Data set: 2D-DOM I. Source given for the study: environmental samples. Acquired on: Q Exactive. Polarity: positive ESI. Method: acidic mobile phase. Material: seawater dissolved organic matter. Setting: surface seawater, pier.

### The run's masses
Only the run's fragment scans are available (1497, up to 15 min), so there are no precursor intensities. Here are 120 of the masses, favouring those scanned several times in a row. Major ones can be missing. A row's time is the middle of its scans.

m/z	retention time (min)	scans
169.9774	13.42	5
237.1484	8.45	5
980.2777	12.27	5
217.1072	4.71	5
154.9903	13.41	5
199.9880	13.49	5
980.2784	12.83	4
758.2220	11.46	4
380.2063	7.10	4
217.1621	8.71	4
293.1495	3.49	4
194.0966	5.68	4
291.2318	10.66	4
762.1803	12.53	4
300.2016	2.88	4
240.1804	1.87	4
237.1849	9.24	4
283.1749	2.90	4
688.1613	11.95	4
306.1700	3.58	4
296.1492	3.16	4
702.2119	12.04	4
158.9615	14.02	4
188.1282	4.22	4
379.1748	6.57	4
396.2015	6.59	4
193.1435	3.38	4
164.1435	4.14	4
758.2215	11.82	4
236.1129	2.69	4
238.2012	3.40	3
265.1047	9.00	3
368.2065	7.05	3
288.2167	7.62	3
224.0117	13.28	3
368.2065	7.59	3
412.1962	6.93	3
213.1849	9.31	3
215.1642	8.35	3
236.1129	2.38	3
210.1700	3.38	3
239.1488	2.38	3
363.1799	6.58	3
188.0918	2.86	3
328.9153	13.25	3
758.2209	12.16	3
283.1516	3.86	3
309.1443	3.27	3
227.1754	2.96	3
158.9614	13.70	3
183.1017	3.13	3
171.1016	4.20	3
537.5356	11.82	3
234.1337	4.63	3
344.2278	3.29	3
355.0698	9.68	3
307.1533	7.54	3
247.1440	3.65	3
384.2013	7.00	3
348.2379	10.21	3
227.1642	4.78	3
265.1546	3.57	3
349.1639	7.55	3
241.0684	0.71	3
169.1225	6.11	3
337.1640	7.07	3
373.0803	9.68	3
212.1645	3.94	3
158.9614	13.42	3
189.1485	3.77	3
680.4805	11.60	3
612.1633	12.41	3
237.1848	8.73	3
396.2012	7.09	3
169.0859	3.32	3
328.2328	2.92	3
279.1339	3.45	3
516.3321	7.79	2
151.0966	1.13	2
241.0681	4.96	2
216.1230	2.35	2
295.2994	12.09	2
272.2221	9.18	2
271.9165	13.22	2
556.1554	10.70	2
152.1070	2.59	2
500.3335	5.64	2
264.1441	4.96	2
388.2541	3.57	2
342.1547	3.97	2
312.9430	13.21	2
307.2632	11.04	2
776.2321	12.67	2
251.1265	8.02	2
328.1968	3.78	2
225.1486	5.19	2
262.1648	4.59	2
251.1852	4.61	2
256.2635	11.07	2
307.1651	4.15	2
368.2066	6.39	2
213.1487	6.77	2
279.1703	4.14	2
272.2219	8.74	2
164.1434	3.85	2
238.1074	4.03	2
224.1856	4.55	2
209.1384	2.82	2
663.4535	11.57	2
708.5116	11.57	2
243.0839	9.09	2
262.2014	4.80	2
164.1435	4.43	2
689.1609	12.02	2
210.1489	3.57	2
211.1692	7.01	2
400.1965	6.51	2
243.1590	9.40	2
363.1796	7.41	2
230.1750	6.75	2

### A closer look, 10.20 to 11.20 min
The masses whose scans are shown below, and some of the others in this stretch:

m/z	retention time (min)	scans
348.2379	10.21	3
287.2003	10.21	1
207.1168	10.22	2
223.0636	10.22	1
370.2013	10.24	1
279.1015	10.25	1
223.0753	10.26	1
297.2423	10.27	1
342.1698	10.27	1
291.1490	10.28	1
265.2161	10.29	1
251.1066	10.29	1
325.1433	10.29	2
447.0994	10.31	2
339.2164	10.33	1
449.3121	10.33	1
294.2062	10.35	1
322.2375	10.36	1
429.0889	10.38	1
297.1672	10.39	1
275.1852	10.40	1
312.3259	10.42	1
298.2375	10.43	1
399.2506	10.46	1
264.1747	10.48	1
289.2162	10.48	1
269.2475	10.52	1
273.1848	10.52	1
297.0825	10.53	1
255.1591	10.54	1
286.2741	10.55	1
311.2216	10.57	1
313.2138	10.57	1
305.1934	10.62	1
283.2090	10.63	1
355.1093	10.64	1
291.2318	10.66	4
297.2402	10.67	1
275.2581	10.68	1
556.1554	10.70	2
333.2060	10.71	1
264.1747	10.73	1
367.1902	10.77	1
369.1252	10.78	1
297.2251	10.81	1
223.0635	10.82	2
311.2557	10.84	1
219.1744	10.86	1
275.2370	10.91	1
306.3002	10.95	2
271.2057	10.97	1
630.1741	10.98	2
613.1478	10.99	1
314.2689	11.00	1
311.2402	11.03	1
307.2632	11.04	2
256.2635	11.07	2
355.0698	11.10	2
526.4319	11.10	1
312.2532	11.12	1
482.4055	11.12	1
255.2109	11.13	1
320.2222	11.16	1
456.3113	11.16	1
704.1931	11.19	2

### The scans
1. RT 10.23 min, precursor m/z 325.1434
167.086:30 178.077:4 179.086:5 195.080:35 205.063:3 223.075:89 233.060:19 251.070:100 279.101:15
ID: Ion formula C20H21O4+; adduct and structure open. (p = 1.00).
Peaks:
m/z 279.101 C18H15O3+ (C2H6O lost)
m/z 251.070 C16H11O3+ (C4H10O lost)
m/z 223.075 C15H11O2+
m/z 195.080 C14H11O+
m/z 179.086 C14H11+
m/z 167.086 C13H11+

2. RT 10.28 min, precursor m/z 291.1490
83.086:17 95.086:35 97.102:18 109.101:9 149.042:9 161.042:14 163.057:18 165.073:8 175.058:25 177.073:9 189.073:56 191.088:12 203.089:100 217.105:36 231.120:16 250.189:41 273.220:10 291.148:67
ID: Small ions: 109.101 C8H13+, 97.102 C7H13+, 95.086 C7H11+, 83.086 C6H11+.

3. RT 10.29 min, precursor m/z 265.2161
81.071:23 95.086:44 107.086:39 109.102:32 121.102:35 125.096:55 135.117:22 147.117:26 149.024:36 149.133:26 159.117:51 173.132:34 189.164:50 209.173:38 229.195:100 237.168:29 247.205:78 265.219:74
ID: Ion formula C17H29O2+; adduct and structure open. (p = 0.99).
Peaks:
m/z 265.219 C17H29O2+ precursor
m/z 247.205 C17H27O+ (H2O lost)
m/z 229.195 C17H25+ (2 H2O lost)
m/z 189.164 C14H21+ (C3H8O2 lost)
m/z 149.133 C11H17+
m/z 147.117 C11H15+
m/z 135.117 C10H15+
m/z 125.096 C8H13O+
m/z 121.102 C9H13+
m/z 109.102 C8H13+
m/z 107.086 C8H11+
m/z 95.086 C7H11+
m/z 81.071 C6H9+

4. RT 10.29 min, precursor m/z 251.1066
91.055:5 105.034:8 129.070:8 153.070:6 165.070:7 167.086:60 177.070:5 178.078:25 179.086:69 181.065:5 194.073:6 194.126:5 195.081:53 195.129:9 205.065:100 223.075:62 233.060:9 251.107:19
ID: Ion formula C17H15O2+; adduct and structure open. (p = 1.00).
Peaks:
m/z 251.107 C17H15O2+ precursor
m/z 223.075 C15H11O2+ (C2H4 lost)
m/z 205.065 C15H9O+ (C2H6O lost)
m/z 195.081 C14H11O+ (C3H4O lost)
m/z 181.065 C13H9O+ (C4H6O lost)
m/z 179.086 C14H11+ (C3H4O2 lost)
m/z 178.078 C14H10+•
m/z 177.070 C14H9+ (C3H6O2 lost)
m/z 167.086 C13H11+ (C4H4O2 lost)
m/z 165.070 C13H9+ (C4H6O2 lost)
m/z 153.070 C12H9+ (C5H6O2 lost)
m/z 129.070 C10H9+
m/z 105.034 C7H5O+
m/z 91.055 C7H7+

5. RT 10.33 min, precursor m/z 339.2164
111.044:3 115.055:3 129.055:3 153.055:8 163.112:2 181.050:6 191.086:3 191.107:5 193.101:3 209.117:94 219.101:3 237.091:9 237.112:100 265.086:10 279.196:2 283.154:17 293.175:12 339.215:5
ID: Ion C19H31O5+, likely [M+H]+ of C19H30O5; structure open. (p = 0.96). Likely class: Carboxylic acids and derivatives.
Peaks:
m/z 339.215 C19H31O5+ precursor
m/z 293.175 C17H25O4+ (C2H6O lost)
m/z 283.154 C15H23O5+ (C4H8 lost)
m/z 237.112 C13H17O4+
m/z 209.117 C12H17O3+
m/z 191.107 C12H15O2+
m/z 181.050 C9H9O4+
m/z 153.055 C8H9O3+

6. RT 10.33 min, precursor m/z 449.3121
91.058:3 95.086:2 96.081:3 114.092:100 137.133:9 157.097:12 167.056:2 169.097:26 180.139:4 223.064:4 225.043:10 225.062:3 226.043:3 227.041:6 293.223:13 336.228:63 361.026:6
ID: [M+H]+ of C24H40N4O4; best candidate, uncertain: CC1(C)CC(NC(=O)N2CCCCCC2=O)CC(C)(CNC(=O)N2CCCCCC2=O)C1. (p = 0.60).
Peaks:
m/z 336.228 C18H30N3O3+
m/z 293.223 C17H29N2O2+
m/z 169.097 C8H13N2O2+
m/z 157.097 C7H13N2O2+
m/z 137.133 C10H17+
m/z 114.092 C6H12NO+
Structure candidates for C24H40N4O4 [M+H]+, most likely first:
0.60 CC1(C)CC(NC(=O)N2CCCCCC2=O)CC(C)(CNC(=O)N2CCCCCC2=O)C1
0.40 not listed

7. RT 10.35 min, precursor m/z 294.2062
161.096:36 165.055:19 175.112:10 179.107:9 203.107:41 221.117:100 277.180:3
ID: Ion formula C17H28NO3+; adduct and structure open. (p = 1.00). Likely class: Benzene and substituted derivatives.
Peaks:
m/z 221.117 C13H17O3+ (C4H11N lost)
m/z 179.107 C11H15O2+
m/z 175.112 C12H15O+
m/z 165.055 C9H9O3+
m/z 161.096 C11H13O+

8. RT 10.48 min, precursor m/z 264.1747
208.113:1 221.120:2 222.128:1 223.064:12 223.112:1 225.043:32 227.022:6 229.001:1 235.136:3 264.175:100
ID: Reads as siloxane background ion. (p = 0.95)

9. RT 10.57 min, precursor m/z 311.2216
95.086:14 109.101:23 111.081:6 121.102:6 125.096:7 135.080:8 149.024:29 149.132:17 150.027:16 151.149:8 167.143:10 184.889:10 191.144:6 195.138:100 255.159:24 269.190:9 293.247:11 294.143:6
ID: Ion C18H31O4+, likely [M+H]+ of C18H30O4; structure open. (p = 0.88).
Peaks:
m/z 255.159 C14H23O4+ (C4H8 lost)
m/z 195.138 C12H19O2+
m/z 191.144 C13H19O+
m/z 167.143 C11H19O+
m/z 151.149 C11H19+
m/z 149.132 C11H17+
m/z 135.080 C9H11O+
m/z 125.096 C8H13O+
m/z 121.102 C9H13+
m/z 111.081 C7H11O+
m/z 109.101 C8H13+
m/z 95.086 C7H11+

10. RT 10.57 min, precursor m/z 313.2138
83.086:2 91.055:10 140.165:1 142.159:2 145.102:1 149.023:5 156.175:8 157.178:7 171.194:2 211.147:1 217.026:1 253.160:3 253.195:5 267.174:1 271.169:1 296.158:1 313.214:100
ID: Ion formula C19H30NaO2+; adduct and structure open. This ion alone may not settle the call.

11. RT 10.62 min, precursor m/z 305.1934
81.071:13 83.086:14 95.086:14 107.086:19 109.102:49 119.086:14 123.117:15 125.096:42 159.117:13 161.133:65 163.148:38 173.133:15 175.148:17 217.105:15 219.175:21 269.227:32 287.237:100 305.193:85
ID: Small ions: 173.133 C13H17+, 163.148 C12H19+, 161.133 C12H17+, 159.117 C12H15+, 125.096 C8H13O+, 123.117 C9H15+, 119.086 C9H11+, 109.102 C8H13+, 107.086 C8H11+, 95.086 C7H11+, 83.086 C6H11+, 81.071 C6H9+.

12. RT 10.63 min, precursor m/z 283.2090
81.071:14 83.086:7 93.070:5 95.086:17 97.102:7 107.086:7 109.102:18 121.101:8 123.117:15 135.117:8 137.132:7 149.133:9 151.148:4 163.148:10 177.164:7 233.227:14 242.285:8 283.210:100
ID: Tentative composition C17H31OS+. (p = 0.61).
Peaks:
m/z 283.210 C17H31OS+ precursor
m/z 233.227 C17H29+ (H2OS lost)
m/z 177.164 C13H21+
m/z 163.148 C12H19+
m/z 151.148 C11H19+
m/z 149.133 C11H17+
m/z 137.132 C10H17+
m/z 135.117 C10H15+
m/z 123.117 C9H15+
m/z 121.101 C9H13+
m/z 109.102 C8H13+
m/z 107.086 C8H11+
m/z 97.102 C7H13+
m/z 95.086 C7H11+
m/z 93.070 C7H9+
m/z 83.086 C6H11+
m/z 81.071 C6H9+

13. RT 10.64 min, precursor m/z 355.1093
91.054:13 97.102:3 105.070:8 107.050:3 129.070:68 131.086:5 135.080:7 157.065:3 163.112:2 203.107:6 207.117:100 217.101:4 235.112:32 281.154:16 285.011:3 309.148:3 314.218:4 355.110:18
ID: Tentative formulas, best first: C20H20O4P+ 0.81; C21H20ClO3+ 0.12. The first would be C20H19O4P as [M+H]+. Assuming C20H20O4P+: assigned ions: 235.112 C17H15O+, 207.117 C16H15+, 135.080 C9H11O+, 131.086 C10H11+, 129.070 C10H9+, 105.070 C8H9+, 91.054 C7H7+.

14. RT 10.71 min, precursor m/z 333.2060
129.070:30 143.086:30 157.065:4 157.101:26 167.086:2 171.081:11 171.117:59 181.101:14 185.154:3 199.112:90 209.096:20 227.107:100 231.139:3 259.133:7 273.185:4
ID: Ion C20H29O4+, likely [M+H]+ of C20H28O4; structure open. (p = 0.94).
Peaks:
m/z 273.185 C18H25O2+ (C2H4O2 lost)
m/z 259.133 C16H19O3+ (C4H10O lost)
m/z 199.112 C14H15O+
m/z 181.101 C14H13+
m/z 171.117 C13H15+
m/z 171.081 C12H11O+
m/z 157.101 C12H13+
m/z 157.065 C11H9O+
m/z 143.086 C11H11+
m/z 129.070 C10H9+

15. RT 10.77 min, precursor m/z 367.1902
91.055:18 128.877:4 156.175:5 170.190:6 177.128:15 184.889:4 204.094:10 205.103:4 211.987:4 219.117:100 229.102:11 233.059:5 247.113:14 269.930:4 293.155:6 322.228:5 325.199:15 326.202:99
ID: Tentative composition C23H27O4+. (p = 0.75).
Peaks:
m/z 293.155 C20H21O2+ (C3H6O2 lost)
m/z 247.113 C18H15O+
m/z 219.117 C17H15+
m/z 205.103 C16H13+
m/z 204.094 C16H12+•
m/z 177.128 C12H17O+
m/z 91.055 C7H7+

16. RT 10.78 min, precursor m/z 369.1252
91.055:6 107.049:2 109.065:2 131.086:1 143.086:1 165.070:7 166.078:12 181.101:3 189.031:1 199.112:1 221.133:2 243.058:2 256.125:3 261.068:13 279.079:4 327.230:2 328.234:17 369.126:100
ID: Ion C21H22O4P+, likely [M+H]+ of C21H21O4P; structure open. (p = 1.00). Likely class: Organic phosphoric acids and derivatives.
Peaks:
m/z 369.126 C21H22O4P+ precursor
m/z 279.079 C14H16O4P+ (C7H6 lost)
m/z 261.068 C14H14O3P+
m/z 256.125 C20H16+•
m/z 221.133 C17H17+
m/z 199.112 C14H15O+
m/z 189.031 C7H10O4P+
m/z 181.101 C14H13+
m/z 166.078 C13H10+•
m/z 165.070 C13H9+
m/z 143.086 C11H11+
m/z 131.086 C10H11+
m/z 109.065 C7H9O+
m/z 107.049 C7H7O+
m/z 91.055 C7H7+
Structure candidates for C21H21O4P [M+H]+, most likely first:
0.20 Tri-o-tolyl phosphate, Cc1ccccc1OP(=O)(Oc1ccccc1C)Oc1ccccc1C
0.17 Tris(4-methylphenyl) phosphate, Cc1ccc(OP(=O)(Oc2ccc(C)cc2)Oc2ccc(C)cc2)cc1
0.08 Tri-m-Tolyl Phosphate, Cc1cccc(OP(=O)(Oc2cccc(C)c2)Oc2cccc(C)c2)c1
0.55 not listed

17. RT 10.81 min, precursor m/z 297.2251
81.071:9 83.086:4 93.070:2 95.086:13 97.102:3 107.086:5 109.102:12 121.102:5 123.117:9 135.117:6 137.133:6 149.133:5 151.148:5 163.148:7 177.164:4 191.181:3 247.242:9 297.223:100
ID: Small ions: 163.148 C12H19+, 151.148 C11H19+, 149.133 C11H17+, 137.133 C10H17+, 135.117 C10H15+, 123.117 C9H15+, 121.102 C9H13+, 109.102 C8H13+, 107.086 C8H11+, 97.102 C7H13+, 95.086 C7H11+, 93.070 C7H9+, 83.086 C6H11+, 81.071 C6H9+.

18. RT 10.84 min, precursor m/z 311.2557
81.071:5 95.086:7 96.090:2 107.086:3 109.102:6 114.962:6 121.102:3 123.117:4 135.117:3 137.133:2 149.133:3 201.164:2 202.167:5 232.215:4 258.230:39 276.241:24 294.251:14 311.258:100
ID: Ion formula C17H36NaO3+; adduct and structure open. This ion alone may not settle the call.

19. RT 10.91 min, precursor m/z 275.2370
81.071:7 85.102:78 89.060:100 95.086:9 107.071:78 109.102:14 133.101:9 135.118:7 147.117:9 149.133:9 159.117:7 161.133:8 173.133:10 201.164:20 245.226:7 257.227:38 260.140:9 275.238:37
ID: Ion formula C19H31O+; adduct and structure open.

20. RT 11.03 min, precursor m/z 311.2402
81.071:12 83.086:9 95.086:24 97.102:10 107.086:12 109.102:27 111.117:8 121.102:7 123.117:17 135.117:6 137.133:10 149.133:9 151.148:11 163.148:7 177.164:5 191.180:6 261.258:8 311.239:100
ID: Tentative formulas, best first: C19H35OS+ 0.21. Small ions: 163.148 C12H19+, 151.148 C11H19+, 149.133 C11H17+, 137.133 C10H17+, 135.117 C10H15+, 123.117 C9H15+, 121.102 C9H13+, 111.117 C8H15+, 109.102 C8H13+, 107.086 C8H11+, 97.102 C7H13+, 95.086 C7H11+, 83.086 C6H11+, 81.071 C6H9+.

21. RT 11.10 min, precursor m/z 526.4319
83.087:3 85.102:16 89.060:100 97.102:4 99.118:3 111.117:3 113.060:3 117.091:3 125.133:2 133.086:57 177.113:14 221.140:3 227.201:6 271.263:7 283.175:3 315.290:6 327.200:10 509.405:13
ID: Ion C27H60NO8+, likely [M+NH4]+ of C27H56O8; structure open. (p = 0.95).
Peaks:
m/z 509.405 C27H57O8+ (NH3 lost)
m/z 271.263 C17H35O2+
m/z 227.201 C14H27O2+
m/z 85.102 C6H13+
Structure candidates for C27H56O8 [M+NH4]+, most likely first:
0.19 CCCCCCCCCCCCCOCCOCCOCCOCCOCCOCCOCCO
0.10 CCCCCCCCCCCC(C)OCCOCCOCCOCCOCCOCCOCCO (in silico)
0.71 not listed

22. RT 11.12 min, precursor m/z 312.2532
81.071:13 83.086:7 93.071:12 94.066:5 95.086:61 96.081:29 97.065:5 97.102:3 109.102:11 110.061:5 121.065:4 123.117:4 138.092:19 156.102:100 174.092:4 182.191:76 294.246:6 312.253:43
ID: Tentative composition C18H34NO3+. (p = 0.81).
Peaks:
m/z 312.253 C18H34NO3+ precursor
m/z 182.191 C12H24N+
m/z 156.102 C8H14NO2+
m/z 138.092 C8H12NO+
m/z 110.061 C6H8NO+
m/z 109.102 C8H13+
m/z 97.065 C6H9O+
m/z 96.081 C6H10N+
m/z 95.086 C7H11+
m/z 94.066 C6H8N+
m/z 93.071 C7H9+
m/z 83.086 C6H11+
m/z 81.071 C6H9+

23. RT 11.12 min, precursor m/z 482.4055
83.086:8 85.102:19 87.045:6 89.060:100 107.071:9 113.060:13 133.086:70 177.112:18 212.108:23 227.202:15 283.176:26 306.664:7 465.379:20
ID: Ion C25H56NO7+, likely [M+NH4]+ of C25H52O7; structure open. (p = 0.96).
Peaks:
m/z 465.379 C25H53O7+ (NH3 lost)
m/z 283.176 C12H27O7+
m/z 227.202 C14H27O2+
m/z 113.060 C6H9O2+
m/z 107.071 C4H11O3+
m/z 87.045 C4H7O2+
m/z 85.102 C6H13+
m/z 83.086 C6H11+

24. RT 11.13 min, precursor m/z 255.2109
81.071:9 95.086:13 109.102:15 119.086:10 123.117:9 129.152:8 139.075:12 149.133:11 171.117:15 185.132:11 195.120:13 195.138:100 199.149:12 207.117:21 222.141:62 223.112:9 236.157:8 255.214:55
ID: Tentative composition C19H27+. A better scan would help confirm this.

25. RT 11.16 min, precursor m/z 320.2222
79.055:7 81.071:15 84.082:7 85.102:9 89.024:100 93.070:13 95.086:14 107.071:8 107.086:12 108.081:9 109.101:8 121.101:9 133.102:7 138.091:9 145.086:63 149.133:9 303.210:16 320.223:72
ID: Ion formula C19H30NO3+; adduct and structure open. (p = 0.99).
Peaks:
m/z 320.223 C19H30NO3+ precursor
m/z 149.133 C11H17+
m/z 145.086 C7H13O3+
m/z 138.091 C8H12NO+
m/z 133.102 C10H13+
m/z 121.101 C9H13+
m/z 109.101 C8H13+
m/z 108.081 C7H10N+
m/z 107.086 C8H11+
m/z 107.071 C4H11O3+
m/z 95.086 C7H11+
m/z 93.070 C7H9+
m/z 89.024 C3H5O3+
m/z 85.102 C6H13+
m/z 84.082 C5H10N+
m/z 81.071 C6H9+
m/z 79.055 C6H7+

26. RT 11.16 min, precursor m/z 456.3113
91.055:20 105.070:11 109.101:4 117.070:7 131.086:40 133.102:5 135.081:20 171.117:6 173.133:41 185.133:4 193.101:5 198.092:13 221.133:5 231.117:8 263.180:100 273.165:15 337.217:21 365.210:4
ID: Ion C28H42NO4+, likely [M+NH4]+ of C28H38O4; structure open. (p = 0.86).
Peaks:
m/z 337.217 C23H29O2+
m/z 263.180 C20H23+
m/z 231.117 C18H15+
m/z 221.133 C17H17+
m/z 198.092 C13H12NO+
m/z 193.101 C15H13+
m/z 185.133 C14H17+
m/z 173.133 C13H17+
m/z 171.117 C13H15+
m/z 135.081 C9H11O+
m/z 133.102 C10H13+
m/z 131.086 C10H11+
m/z 117.070 C9H9+
m/z 105.070 C8H9+
m/z 91.055 C7H7+

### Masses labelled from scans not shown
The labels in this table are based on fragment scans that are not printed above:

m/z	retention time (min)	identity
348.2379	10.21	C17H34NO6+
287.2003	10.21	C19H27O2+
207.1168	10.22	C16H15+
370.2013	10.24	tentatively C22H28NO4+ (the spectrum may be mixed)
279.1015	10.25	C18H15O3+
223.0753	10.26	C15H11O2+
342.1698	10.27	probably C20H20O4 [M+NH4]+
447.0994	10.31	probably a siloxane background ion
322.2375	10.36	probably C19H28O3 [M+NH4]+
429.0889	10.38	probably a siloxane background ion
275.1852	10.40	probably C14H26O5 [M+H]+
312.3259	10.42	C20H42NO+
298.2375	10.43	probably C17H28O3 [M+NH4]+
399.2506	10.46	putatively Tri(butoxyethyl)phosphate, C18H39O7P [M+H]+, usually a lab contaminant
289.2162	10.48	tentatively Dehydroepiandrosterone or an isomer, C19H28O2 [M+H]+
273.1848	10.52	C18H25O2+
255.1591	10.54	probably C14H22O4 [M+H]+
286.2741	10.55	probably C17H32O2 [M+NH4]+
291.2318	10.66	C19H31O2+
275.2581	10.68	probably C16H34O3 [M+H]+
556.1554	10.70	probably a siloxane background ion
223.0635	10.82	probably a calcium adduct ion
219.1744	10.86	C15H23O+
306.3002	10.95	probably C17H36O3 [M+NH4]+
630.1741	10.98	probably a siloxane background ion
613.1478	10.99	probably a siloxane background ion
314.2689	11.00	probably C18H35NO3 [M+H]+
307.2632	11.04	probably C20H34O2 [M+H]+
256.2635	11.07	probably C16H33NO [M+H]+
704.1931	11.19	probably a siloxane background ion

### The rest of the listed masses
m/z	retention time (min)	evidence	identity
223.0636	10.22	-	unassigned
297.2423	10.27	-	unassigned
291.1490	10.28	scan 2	unassigned
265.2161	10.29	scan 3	C17H29O2+
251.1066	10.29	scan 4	C17H15O2+
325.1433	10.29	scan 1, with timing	probably [M+H]+ of the molecule that gives 342.1698 (C20H20O4)
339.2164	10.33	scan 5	probably C19H30O5 [M+H]+
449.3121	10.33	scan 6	tentatively CC1(C)CC(NC(=O)N2CCCCCC2=O)CC(C)(CNC(=O)N2CCCCCC2=O)C1, C24H40N4O4 [M+H]+, usually a lab contaminant
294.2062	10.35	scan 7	C17H28NO3+
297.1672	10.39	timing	probably [M+Na]+ of the molecule that gives 275.1852 (C14H26O5)
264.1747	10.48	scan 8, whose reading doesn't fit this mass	unassigned
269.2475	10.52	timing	probably [M+H]+ of the molecule that gives 286.2741 (C17H32O2)
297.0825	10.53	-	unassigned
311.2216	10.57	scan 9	probably C18H30O4 [M+H]+
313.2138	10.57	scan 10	probably C19H30NaO2+
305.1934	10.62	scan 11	unassigned
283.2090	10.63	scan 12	tentatively C17H31OS+
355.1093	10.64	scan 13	unassigned
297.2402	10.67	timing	probably [M+Na]+ of the molecule that gives 275.2581 (C16H34O3)
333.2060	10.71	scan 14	probably C20H28O4 [M+H]+
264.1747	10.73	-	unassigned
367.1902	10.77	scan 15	tentatively C23H27O4+
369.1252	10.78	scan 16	probably C21H21O4P [M+H]+
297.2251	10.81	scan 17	unassigned
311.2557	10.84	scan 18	probably C17H36NaO3+
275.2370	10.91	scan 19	probably C19H31O+
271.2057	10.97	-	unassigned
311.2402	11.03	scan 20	unassigned
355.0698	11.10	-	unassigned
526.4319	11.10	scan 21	probably C27H56O8 [M+NH4]+
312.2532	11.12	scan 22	tentatively C18H34NO3+
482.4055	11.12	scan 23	probably C25H52O7 [M+NH4]+
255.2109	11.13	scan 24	tentatively C19H27+
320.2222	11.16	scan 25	C19H30NO3+
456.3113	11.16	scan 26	probably C28H38O4 [M+NH4]+

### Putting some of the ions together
- At 10.27 min, 2 masses probably come from one molecule, C20H20O4: 342.1698 [M+NH4]+ and 325.1433 [M+H]+.
- At 10.40 min, 2 masses probably come from one molecule, C14H26O5: 275.1852 [M+H]+ and 297.1672 [M+Na]+.
- At 10.55 min, 2 masses probably come from one molecule, C17H32O2: 286.2741 [M+NH4]+ and 269.2475 [M+H]+.
- At 10.68 min, 2 masses probably come from one molecule, C16H34O3: 275.2581 [M+H]+ and 297.2402 [M+Na]+.